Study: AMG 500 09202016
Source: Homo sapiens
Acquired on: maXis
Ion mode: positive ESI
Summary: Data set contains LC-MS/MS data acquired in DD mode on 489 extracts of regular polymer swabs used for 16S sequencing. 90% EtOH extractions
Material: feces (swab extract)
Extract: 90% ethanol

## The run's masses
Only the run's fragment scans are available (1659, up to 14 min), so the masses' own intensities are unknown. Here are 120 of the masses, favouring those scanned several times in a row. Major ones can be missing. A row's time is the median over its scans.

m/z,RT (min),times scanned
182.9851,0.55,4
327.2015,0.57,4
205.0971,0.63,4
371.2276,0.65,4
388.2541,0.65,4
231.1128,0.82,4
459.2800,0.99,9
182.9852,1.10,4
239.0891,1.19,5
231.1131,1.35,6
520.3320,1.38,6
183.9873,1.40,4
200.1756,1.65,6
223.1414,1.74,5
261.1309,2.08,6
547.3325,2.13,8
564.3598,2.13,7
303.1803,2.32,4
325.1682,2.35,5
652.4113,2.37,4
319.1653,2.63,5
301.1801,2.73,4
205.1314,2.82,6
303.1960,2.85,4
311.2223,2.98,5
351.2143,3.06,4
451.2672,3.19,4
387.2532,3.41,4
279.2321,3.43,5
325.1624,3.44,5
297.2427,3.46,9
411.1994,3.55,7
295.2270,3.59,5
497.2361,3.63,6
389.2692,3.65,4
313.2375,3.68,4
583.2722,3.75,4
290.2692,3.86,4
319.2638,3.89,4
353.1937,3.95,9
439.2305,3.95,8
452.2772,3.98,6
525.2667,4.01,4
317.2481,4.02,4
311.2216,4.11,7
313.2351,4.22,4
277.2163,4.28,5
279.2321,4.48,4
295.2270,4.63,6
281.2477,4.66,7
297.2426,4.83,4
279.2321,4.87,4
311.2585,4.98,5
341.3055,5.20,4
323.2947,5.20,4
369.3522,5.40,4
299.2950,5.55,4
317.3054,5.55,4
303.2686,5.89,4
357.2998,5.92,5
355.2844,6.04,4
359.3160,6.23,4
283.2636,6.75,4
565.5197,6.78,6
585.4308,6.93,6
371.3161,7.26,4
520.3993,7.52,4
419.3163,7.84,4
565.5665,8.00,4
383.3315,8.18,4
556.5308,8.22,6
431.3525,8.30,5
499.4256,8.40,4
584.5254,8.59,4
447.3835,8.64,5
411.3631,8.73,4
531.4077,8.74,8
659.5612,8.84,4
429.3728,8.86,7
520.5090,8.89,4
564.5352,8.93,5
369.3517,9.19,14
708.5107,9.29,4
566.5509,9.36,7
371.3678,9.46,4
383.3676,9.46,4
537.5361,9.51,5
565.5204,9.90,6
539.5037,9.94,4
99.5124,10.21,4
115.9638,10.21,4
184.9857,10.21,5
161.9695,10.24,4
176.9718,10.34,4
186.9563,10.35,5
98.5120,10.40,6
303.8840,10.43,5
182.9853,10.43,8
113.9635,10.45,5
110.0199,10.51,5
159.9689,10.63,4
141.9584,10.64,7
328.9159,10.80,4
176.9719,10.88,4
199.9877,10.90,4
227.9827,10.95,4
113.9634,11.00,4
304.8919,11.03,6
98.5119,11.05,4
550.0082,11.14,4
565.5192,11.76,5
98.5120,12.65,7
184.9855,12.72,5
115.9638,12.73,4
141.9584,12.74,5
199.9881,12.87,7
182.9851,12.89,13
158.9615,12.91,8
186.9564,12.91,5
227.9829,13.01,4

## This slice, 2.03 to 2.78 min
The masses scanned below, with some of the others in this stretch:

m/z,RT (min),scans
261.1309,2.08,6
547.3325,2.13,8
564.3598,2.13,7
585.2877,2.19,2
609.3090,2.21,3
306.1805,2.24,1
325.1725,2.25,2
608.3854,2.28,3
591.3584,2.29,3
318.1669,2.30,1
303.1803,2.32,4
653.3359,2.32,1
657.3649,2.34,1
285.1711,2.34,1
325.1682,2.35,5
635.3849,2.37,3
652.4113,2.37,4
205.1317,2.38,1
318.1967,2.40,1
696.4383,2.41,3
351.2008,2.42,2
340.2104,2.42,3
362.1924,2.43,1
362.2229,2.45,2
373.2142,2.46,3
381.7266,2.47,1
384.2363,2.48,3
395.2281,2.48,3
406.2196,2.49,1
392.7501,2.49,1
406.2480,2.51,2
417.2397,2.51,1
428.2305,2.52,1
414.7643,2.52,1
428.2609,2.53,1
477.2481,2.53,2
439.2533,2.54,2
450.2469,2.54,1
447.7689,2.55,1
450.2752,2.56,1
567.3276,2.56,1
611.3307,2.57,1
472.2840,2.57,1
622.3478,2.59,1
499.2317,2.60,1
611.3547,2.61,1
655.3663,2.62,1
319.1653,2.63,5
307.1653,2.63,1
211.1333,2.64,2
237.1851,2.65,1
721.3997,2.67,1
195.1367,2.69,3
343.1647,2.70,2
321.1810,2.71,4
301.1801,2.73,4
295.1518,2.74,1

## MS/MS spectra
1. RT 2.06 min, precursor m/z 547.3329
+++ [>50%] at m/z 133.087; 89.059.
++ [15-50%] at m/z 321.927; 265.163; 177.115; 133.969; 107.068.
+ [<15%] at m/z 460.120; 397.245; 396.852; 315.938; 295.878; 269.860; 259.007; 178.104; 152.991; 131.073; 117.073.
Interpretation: [M+H]+ of C24H50O13, probably dodecaethylene glycol, OCCOCCOCCOCCOCCOCCOCCOCCOCCOCCOCCOCCO.

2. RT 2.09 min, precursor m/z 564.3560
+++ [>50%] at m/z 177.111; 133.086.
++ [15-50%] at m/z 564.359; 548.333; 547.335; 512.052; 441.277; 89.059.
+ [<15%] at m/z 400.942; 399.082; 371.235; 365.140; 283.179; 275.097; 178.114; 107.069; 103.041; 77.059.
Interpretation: Appears at about the same time as scan 1, and the two masses fit one molecule, C24H50O13, as [M+H]+ there and [M+NH4]+ here. Going by this scan only: Fragments with one fitting formula: 133.086 C6H13O3+, 89.059 C4H9O2+. Commonly read as 133.086 (polyethylene glycol unit), 89.059 (polyethylene glycol unit), though other structures fit.

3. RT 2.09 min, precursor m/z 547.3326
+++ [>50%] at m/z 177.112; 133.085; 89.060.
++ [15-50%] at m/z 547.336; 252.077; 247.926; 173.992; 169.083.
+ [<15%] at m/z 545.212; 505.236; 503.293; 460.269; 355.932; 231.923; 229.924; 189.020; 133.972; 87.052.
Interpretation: [M+H]+ of C24H50O13, probably dodecaethylene glycol, OCCOCCOCCOCCOCCOCCOCCOCCOCCOCCOCCOCCO. Class: Organooxygen compounds.
Chance of each structure for C24H50O13 [M+H]+:
dodecaethylene glycol, OCCOCCOCCOCCOCCOCCOCCOCCOCCOCCOCCOCCO (0.82)
OCCOCCOCCOCCOCCOCCCCOCCOCCOCCOCCOCCOO (0.06)
none of these (0.12)
Fragment ions:
89.060: C4H9O2+ (*CCOCCO)
133.085: C6H13O3+ (*CCOCCOCCO)
177.112: C8H17O4+ (*CCOCCOCCOCCO)
547.336: C24H51O13+ precursor

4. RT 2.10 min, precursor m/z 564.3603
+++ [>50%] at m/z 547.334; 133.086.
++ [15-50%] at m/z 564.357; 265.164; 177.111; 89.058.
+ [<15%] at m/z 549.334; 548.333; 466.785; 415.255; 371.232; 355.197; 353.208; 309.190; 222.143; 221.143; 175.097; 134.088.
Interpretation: Comes out with scan 1, and together they fit one molecule, C24H50O13, as [M+H]+ there and [M+NH4]+ here. C24H50O13, seen as [M+NH4]+; assigned to dodecaethylene glycol, OCCOCCOCCOCCOCCOCCOCCOCCOCCOCCOCCOCCO. Class: Organooxygen compounds.
Chance of each structure for C24H50O13 [M+NH4]+:
dodecaethylene glycol, OCCOCCOCCOCCOCCOCCOCCOCCOCCOCCOCCOCCO (0.93)
none of these (0.07)
Fragment ions:
133.086: C6H13O3+ (*CCOCCOCCO)
175.097: C8H15O4+
177.111: C8H17O4+ (*CCOCCOCCOCCO)
265.164: C12H25O6+ (*CCOCCOCCOCCOCCOCCO)
309.190: C14H29O7+ (*CCOCCOCCOCCOCCOCCOCCO)
415.255: C21H37NO7+•
564.357: C24H54NO13+ precursor

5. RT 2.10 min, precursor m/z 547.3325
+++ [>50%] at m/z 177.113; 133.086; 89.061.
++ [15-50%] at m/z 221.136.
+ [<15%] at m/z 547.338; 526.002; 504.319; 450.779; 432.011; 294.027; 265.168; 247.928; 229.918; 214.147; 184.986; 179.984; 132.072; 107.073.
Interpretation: [M+H]+ of C24H50O13, probably dodecaethylene glycol, OCCOCCOCCOCCOCCOCCOCCOCCOCCOCCOCCOCCO.

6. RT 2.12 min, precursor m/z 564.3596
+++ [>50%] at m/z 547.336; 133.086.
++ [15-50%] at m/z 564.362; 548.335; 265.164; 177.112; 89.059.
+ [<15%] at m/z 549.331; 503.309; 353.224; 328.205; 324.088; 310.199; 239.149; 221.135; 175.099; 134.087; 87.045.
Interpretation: Elutes with scan 1, and together they fit one molecule, C24H50O13, as [M+H]+ there and [M+NH4]+ here. [M+NH4]+ of C24H50O13, probably dodecaethylene glycol, OCCOCCOCCOCCOCCOCCOCCOCCOCCOCCOCCOCCO. A better scan would help confirm this.
Chance of each structure for C24H50O13 [M+NH4]+:
dodecaethylene glycol, OCCOCCOCCOCCOCCOCCOCCOCCOCCOCCOCCOCCO (0.78)
none of these (0.22)
Fragment ions:
89.059: C4H9O2+ (*CCOCCO)
133.086: C6H13O3+ (*CCOCCOCCO)
177.112: C8H17O4+ (*CCOCCOCCOCCO)
239.149: C10H23O6+ (*OCCOCCOCCOCCOCCO)
265.164: C12H25O6+ (*CCOCCOCCOCCOCCOCCO)
564.362: C24H54NO13+ precursor

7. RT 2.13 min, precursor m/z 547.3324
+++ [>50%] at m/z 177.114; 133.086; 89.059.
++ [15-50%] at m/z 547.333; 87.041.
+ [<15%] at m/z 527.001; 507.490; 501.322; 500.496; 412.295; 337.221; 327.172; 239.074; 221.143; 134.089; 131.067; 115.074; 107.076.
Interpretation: [M+H]+ of C24H50O13, probably dodecaethylene glycol, OCCOCCOCCOCCOCCOCCOCCOCCOCCOCCOCCOCCO. A better scan would help confirm this.
Chance of each structure for C24H50O13 [M+H]+:
dodecaethylene glycol, OCCOCCOCCOCCOCCOCCOCCOCCOCCOCCOCCOCCO (0.77)
OCCOCCOCCOCCOCCOCCCCOCCOCCOCCOCCOCCOO (0.05)
none of these (0.18)
Fragment ions:
89.059: C4H9O2+ (*CCOCCO)
115.074: C6H11O2+
133.086: C6H13O3+ (*CCOCCOCCO)
337.221: C16H33O7+
547.333: C24H51O13+ precursor

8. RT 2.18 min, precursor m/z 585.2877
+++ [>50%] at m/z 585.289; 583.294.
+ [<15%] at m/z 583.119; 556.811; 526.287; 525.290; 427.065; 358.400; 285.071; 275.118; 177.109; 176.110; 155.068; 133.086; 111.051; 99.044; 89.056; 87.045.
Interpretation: Comes out with scan 1, and together they fit one molecule, C24H50O13, as [M+H]+ there and [M+K]+ here. From this scan alone: Fragments with one fitting formula: 99.044 C5H7O2+, 87.045 C4H7O2+.

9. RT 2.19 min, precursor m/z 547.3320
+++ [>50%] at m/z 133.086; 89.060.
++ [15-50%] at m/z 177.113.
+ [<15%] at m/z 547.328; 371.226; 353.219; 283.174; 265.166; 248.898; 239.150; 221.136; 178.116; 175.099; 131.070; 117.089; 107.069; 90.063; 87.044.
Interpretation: [M+H]+ of C24H50O13; best candidate, uncertain: dodecaethylene glycol, OCCOCCOCCOCCOCCOCCOCCOCCOCCOCCOCCOCCO. Class: Organooxygen compounds.
Chance of each structure for C24H50O13 [M+H]+:
dodecaethylene glycol, OCCOCCOCCOCCOCCOCCOCCOCCOCCOCCOCCOCCO (0.69)
none of these (0.31)
Fragment ions:
87.044: C4H7O2+
89.060: C4H9O2+
107.069: C4H11O3+
131.070: C6H11O3+
133.086: C6H13O3+
547.328: C24H51O13+ precursor

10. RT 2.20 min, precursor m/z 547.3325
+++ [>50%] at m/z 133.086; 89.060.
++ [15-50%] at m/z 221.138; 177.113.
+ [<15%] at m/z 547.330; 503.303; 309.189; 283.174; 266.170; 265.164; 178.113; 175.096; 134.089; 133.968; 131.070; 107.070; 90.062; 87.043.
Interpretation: [M+H]+ of C24H50O13, probably dodecaethylene glycol, OCCOCCOCCOCCOCCOCCOCCOCCOCCOCCOCCOCCO. Class: Organooxygen compounds.
Chance of each structure for C24H50O13 [M+H]+:
dodecaethylene glycol, OCCOCCOCCOCCOCCOCCOCCOCCOCCOCCOCCOCCO (0.70)
none of these (0.30)
Fragment ions:
89.060: C4H9O2+ (*CCOCCO)
107.070: C4H11O3+ (*OCCOCCO)
133.086: C6H13O3+ (*CCOCCOCCO)
177.113: C8H17O4+ (*CCOCCOCCOCCO)
221.138: C10H21O5+ (*CCOCCOCCOCCOCCO)
547.330: C24H51O13+ precursor

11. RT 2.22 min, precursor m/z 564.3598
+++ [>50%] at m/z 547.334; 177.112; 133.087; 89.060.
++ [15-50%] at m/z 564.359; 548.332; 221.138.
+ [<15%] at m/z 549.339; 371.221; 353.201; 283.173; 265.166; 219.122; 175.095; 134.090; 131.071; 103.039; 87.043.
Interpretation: Comes out with scan 1, and the two masses fit one molecule, C24H50O13, as [M+H]+ there and [M+NH4]+ here. C24H50O13, seen as [M+NH4]+; assigned to dodecaethylene glycol, OCCOCCOCCOCCOCCOCCOCCOCCOCCOCCOCCOCCO.
Chance of each structure for C24H50O13 [M+NH4]+:
dodecaethylene glycol, OCCOCCOCCOCCOCCOCCOCCOCCOCCOCCOCCOCCO (0.97)
none of these (0.03)
Fragment ions:
87.043: C4H7O2+
89.060: C4H9O2+ (*CCOCCO)
103.039: C4H7O3+
133.087: C6H13O3+ (*CCOCCOCCO)
177.112: C8H17O4+ (*CCOCCOCCOCCO)
219.122: C10H19O5+
221.138: C10H21O5+ (*CCOCCOCCOCCOCCO)
564.359: C24H54NO13+ precursor

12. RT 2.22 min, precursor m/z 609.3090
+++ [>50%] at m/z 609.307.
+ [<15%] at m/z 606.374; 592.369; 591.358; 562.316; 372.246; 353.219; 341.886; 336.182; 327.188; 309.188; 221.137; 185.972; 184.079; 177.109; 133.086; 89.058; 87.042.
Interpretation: Fragments with one fitting formula: 133.086 C6H13O3+. Commonly read as 133.086 (polyethylene glycol unit), though other structures fit.

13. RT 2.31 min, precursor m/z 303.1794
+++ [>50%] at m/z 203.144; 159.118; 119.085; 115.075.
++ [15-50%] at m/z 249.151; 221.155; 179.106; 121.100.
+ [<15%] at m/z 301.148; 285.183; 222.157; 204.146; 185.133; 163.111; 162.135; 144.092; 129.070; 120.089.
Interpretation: Ion formula probably C15H27O6+. A better scan would help confirm this.

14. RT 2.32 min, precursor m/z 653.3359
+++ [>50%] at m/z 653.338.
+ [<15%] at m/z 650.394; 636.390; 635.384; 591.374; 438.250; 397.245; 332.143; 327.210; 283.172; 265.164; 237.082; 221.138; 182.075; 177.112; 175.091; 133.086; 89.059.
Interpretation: Fragments with one fitting formula: 133.086 C6H13O3+, 89.059 C4H9O2+. Commonly read as 133.086 (polyethylene glycol unit), 89.059 (polyethylene glycol unit), though other structures fit.

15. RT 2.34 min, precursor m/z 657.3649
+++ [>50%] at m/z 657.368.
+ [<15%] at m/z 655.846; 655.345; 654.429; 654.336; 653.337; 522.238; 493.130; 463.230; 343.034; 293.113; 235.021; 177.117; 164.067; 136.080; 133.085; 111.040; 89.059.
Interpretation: Composition C28H58NaO15+; not identified further. This ion alone may not settle the call.

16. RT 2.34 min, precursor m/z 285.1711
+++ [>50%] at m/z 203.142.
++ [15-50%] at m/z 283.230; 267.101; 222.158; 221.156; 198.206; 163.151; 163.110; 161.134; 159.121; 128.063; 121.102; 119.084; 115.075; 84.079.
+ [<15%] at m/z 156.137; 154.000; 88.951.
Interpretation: Fragments with one fitting formula: 121.102 C9H13+, 115.075 C6H11O2+.

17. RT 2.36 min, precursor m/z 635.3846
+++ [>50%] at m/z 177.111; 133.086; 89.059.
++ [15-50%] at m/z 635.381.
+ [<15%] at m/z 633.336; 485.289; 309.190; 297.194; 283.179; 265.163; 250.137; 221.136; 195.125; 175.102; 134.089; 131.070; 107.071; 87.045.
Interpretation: [M+H]+ of C28H58O15, probably HO-PEG14-OH, OCCOCCOCCOCCOCCOCCOCCOCCOCCOCCOCCOCCOCCOCCO. A better scan would help confirm this.
Chance of each structure for C28H58O15 [M+H]+:
HO-PEG14-OH, OCCOCCOCCOCCOCCOCCOCCOCCOCCOCCOCCOCCOCCOCCO (0.77)
none of these (0.23)
Fragment ions:
87.045: C4H7O2+
89.059: C4H9O2+ (*CCOCCO)
107.071: C4H11O3+ (*OCCOCCO)
131.070: C6H11O3+
133.086: C6H13O3+ (*CCOCCOCCO)
309.190: C14H29O7+ (*CCOCCOCCOCCOCCOCCOCCO)
635.381: C28H59O15+ precursor

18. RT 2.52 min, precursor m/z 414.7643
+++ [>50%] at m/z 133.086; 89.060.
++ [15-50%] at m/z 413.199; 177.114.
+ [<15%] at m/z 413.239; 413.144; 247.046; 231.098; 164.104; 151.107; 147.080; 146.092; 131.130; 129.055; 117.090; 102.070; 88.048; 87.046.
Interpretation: Fragments with one fitting formula: 146.092 C5H12N3O2+, 133.086 C6H13O3+, 89.060 C4H9O2+. Commonly read as 133.086 (polyethylene glycol unit), 89.060 (polyethylene glycol unit), though other structures fit.

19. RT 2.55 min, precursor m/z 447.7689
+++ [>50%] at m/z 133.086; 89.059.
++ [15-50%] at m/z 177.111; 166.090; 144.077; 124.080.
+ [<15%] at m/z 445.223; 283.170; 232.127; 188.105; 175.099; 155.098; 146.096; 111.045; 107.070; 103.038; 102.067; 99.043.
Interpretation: Fragments with one fitting formula: 146.096 C10H12N+, 144.077 C5H10N3O2+, 133.086 C6H13O3+, 107.070 C4H11O3+, 89.059 C4H9O2+. Commonly read as 133.086 (polyethylene glycol unit), 89.059 (polyethylene glycol unit), though other structures fit.

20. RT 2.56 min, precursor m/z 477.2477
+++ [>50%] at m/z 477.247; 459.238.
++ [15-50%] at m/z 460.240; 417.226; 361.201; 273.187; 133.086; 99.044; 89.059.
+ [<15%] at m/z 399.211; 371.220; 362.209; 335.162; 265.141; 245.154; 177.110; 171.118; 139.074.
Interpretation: Ion C26H37O8+, likely [M+H]+ of C26H36O8; structure open.
Fragment ions:
89.059: C4H9O2+
99.044: C5H7O2+
133.086: C6H13O3+
245.154: C16H21O2+
361.201: C21H29O5+
362.209: C21H30O5+•
417.226: C24H33O6+ loss of C2H4O2
459.238: C26H35O7+ loss of H2O
477.247: C26H37O8+ precursor

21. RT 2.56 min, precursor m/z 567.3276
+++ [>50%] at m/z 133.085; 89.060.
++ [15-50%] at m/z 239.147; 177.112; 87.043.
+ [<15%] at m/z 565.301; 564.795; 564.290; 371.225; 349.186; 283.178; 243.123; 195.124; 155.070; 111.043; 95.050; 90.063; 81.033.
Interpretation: Fragments with one fitting formula: 155.070 C8H11O3+, 111.043 C6H7O2+, 89.060 C4H9O2+. Commonly read as 89.060 (polyethylene glycol unit), though other structures fit.

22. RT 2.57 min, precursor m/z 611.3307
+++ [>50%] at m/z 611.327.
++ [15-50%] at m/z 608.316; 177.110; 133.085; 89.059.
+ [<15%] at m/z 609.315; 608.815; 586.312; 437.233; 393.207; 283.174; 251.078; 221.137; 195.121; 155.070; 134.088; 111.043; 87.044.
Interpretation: Fragments with one fitting formula: 155.070 C8H11O3+, 89.059 C4H9O2+, 87.044 C4H7O2+. Commonly read as 89.059 (polyethylene glycol unit), though other structures fit.

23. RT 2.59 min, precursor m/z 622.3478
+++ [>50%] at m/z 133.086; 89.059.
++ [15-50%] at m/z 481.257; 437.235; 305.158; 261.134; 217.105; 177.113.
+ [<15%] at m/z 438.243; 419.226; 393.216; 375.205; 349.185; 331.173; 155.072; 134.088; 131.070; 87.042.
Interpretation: Fragments with one fitting formula: 133.086 C6H13O3+, 131.070 C6H11O3+, 89.059 C4H9O2+. Commonly read as 133.086 (polyethylene glycol unit), 89.059 (polyethylene glycol unit), though other structures fit.

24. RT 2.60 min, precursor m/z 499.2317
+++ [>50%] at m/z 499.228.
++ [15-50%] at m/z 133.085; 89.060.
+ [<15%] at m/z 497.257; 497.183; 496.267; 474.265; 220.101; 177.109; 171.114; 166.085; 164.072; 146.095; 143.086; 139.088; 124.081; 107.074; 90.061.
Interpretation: Comes out with scan 20, and the two masses fit one molecule, C26H36O8, as [M+H]+ there and [M+Na]+ here. So this ion is probably C26H36NaO8+.

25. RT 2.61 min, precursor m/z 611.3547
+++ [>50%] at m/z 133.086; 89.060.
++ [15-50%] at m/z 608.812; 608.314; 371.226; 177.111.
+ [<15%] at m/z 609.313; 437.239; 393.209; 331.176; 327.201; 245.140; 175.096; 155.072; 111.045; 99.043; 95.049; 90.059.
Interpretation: Fragments with one fitting formula: 133.086 C6H13O3+, 95.049 C6H7O+. Commonly read as 133.086 (polyethylene glycol unit), though other structures fit.

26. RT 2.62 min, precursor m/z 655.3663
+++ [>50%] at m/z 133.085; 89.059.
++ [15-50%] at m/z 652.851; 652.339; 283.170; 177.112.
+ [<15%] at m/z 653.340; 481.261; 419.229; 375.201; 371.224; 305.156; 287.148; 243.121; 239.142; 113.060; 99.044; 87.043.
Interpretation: Fragments with one fitting formula: 133.085 C6H13O3+, 113.060 C6H9O2+, 99.044 C5H7O2+, 87.043 C4H7O2+. Commonly read as 133.085 (polyethylene glycol unit), though other structures fit.

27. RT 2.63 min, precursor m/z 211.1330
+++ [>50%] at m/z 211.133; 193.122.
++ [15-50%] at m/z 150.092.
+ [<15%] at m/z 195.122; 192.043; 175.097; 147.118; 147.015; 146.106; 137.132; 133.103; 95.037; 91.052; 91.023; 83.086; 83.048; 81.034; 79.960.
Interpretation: Composition C12H19O3+; not identified further.
Fragment ions:
83.086: C6H11+
137.132: C10H17+ loss of C2H2O3
193.122: C12H17O2+ loss of H2O
211.133: C12H19O3+ precursor

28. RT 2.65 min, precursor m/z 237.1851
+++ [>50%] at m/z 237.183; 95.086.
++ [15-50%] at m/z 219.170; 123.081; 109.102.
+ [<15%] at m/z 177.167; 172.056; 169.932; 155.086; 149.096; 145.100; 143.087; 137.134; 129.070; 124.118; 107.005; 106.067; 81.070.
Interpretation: Composition C15H25O2+; not identified further.

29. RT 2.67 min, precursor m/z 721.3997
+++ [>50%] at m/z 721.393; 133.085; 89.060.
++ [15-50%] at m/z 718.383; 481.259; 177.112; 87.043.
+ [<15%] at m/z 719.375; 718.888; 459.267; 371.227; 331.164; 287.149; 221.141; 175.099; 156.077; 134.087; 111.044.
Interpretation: Fragments with one fitting formula: 156.077 C6H10N3O2+, 111.044 C6H7O2+, 89.060 C4H9O2+. Commonly read as 89.060 (polyethylene glycol unit), though other structures fit.

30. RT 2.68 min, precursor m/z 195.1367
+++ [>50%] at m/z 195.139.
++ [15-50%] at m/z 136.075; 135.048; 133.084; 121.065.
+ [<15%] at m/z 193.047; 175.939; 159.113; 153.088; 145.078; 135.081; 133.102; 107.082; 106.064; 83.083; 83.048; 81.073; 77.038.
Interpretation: Losses from the precursor: C3H6 to 153.088. Fragments with one fitting formula: 77.038 C6H5+.

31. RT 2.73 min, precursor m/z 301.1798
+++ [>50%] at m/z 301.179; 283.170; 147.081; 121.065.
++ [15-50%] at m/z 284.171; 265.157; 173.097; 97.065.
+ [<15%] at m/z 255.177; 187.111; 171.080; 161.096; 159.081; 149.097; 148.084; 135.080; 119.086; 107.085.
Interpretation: Ion C19H25O3+, likely [M+H]+ of C19H24O3; structure open.
Chance of each structure for C19H24O3 [M+H]+:
CC12C=CC(=O)C=C1CCC1C2C(O)CC2(C)C(=O)CCC12 (0.15)
CC12C=CC(=O)CC1=CC(O)C1C2CCC2(C)C(=O)CCC12 (0.04)
CC12C=CC(=O)C=C1CCC1C2CC(O)C2(C)C(=O)CCC12 (0.03)
14-Hydroxyandrosta-1,4-diene-3,17-dione, CC12C=CC(=O)C=C1CCC1C2CCC2(C)C(=O)CCC12O (0.03)
none of these (0.75)
Fragment ions:
97.065: C6H9O+
107.085: C8H11+
119.086: C9H11+
121.065: C8H9O+
135.080: C9H11O+
147.081: C10H11O+
159.081: C11H11O+
161.096: C11H13O+
171.080: C12H11O+
173.097: C12H13O+
187.111: C13H15O+
283.170: C19H23O2+ loss of H2O
301.179: C19H25O3+ precursor

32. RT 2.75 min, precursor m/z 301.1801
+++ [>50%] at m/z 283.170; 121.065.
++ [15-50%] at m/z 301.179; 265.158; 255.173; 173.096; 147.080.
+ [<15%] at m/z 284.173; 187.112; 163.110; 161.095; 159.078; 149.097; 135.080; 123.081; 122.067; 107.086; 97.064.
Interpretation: Ion C19H25O3+, likely [M+H]+ of C19H24O3; structure open.
Chance of each structure for C19H24O3 [M+H]+:
CC12C=CC(=O)C=C1CCC1C2C(O)CC2(C)C(=O)CCC12 (0.15)
CC12C=CC(=O)CC1=CC(O)C1C2CCC2(C)C(=O)CCC12 (0.04)
CC12C=CC(=O)C=C1CCC1C2CC(O)C2(C)C(=O)CCC12 (0.03)
14-Hydroxyandrosta-1,4-diene-3,17-dione, CC12C=CC(=O)C=C1CCC1C2CCC2(C)C(=O)CCC12O (0.03)
none of these (0.75)
Fragment ions:
97.064: C6H9O+
107.086: C8H11+
121.065: C8H9O+
135.080: C9H11O+
147.080: C10H11O+
149.097: C10H13O+
161.095: C11H13O+
173.096: C12H13O+
187.112: C13H15O+
255.173: C18H23O+ loss of CH2O2
265.158: C19H21O+ loss of 2 H2O
283.170: C19H23O2+ loss of H2O
301.179: C19H25O3+ precursor

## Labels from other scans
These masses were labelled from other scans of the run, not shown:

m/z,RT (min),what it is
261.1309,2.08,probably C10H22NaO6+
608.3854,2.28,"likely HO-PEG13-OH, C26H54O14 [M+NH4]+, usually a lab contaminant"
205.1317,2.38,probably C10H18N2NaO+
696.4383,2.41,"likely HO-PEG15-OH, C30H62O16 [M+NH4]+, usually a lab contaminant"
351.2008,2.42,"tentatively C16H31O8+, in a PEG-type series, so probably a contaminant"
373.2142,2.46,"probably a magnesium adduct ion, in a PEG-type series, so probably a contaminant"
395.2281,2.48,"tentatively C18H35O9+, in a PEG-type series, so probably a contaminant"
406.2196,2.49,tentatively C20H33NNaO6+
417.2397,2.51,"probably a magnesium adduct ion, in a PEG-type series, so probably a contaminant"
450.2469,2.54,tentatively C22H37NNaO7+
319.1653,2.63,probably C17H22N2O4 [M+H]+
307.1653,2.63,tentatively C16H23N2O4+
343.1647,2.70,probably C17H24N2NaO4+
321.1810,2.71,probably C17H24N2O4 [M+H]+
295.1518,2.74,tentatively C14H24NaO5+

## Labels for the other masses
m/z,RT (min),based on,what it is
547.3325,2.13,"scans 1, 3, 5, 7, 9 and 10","likely dodecaethylene glycol, C24H50O13 [M+H]+, usually a lab contaminant"
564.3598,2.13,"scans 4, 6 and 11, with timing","probably [M+NH4]+ of the molecule that gives 547.3325 (likely dodecaethylene glycol), usually a lab contaminant"
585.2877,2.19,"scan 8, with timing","probably [M+K]+ of the molecule that gives 547.3325 (likely dodecaethylene glycol), usually a lab contaminant"
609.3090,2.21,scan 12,unknown
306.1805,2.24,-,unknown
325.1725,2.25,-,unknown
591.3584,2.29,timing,"probably [M+H]+ of the molecule that gives 608.3854 (likely HO-PEG13-OH), usually a lab contaminant"
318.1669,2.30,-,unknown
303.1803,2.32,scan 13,tentatively C15H27O6+
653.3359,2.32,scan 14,unknown
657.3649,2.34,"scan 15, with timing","probably [M+Na]+ of the molecule that gives 635.3849 (likely HO-PEG14-OH), usually a lab contaminant"
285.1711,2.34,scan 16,unknown
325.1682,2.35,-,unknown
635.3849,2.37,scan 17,"likely HO-PEG14-OH, C28H58O15 [M+H]+, usually a lab contaminant"
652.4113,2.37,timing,"probably [M+NH4]+ of the molecule that gives 635.3849 (likely HO-PEG14-OH), usually a lab contaminant"
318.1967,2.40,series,"probably an ethoxylated polymer, in a series with steps of C2H4O"
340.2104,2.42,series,"probably an ethoxylated polymer, in a series with steps of C2H4O"
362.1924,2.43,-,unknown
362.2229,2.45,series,"probably an ethoxylated polymer, in a series with steps of C2H4O"
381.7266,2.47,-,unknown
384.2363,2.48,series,"probably an ethoxylated polymer, in a series with steps of C2H4O"
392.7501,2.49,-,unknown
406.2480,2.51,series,"probably an ethoxylated polymer, in a series with steps of C2H4O"
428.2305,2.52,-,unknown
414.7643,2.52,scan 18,unknown
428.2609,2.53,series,"probably an ethoxylated polymer, in a series with steps of C2H4O"
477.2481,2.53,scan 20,probably C26H36O8 [M+H]+
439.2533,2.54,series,"probably an ethoxylated polymer, in a series with steps of C2H4O"
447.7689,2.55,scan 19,unknown
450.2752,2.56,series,"probably an ethoxylated polymer, in a series with steps of C2H4O"
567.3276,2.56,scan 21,unknown
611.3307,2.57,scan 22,unknown
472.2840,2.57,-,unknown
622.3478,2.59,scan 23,unknown
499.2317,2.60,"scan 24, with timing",probably [M+Na]+ of the molecule that gives 477.2481 (C26H36O8)
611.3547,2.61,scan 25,unknown
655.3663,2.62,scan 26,unknown
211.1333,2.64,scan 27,C12H19O3+
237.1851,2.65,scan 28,probably C15H25O2+
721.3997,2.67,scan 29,unknown
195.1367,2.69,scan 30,unknown
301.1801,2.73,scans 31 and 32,probably C19H24O3 [M+H]+

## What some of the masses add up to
- At 2.13 min, 3 masses probably come from one molecule, likely dodecaethylene glycol (C24H50O13), usually a lab contaminant: 547.3325 [M+H]+, 564.3598 [M+NH4]+ and 585.2877 [M+K]+.
- At 2.28 min, 2 masses probably come from one molecule, likely HO-PEG13-OH (C26H54O14), usually a lab contaminant: 608.3854 [M+NH4]+ and 591.3584 [M+H]+.
- At 2.37 min, 3 masses probably come from one molecule, likely HO-PEG14-OH (C28H58O15), usually a lab contaminant: 635.3849 [M+H]+, 657.3649 [M+Na]+ and 652.4113 [M+NH4]+.
- At 2.53 min, 2 masses probably come from one molecule, C26H36O8: 477.2481 [M+H]+ and 499.2317 [M+Na]+.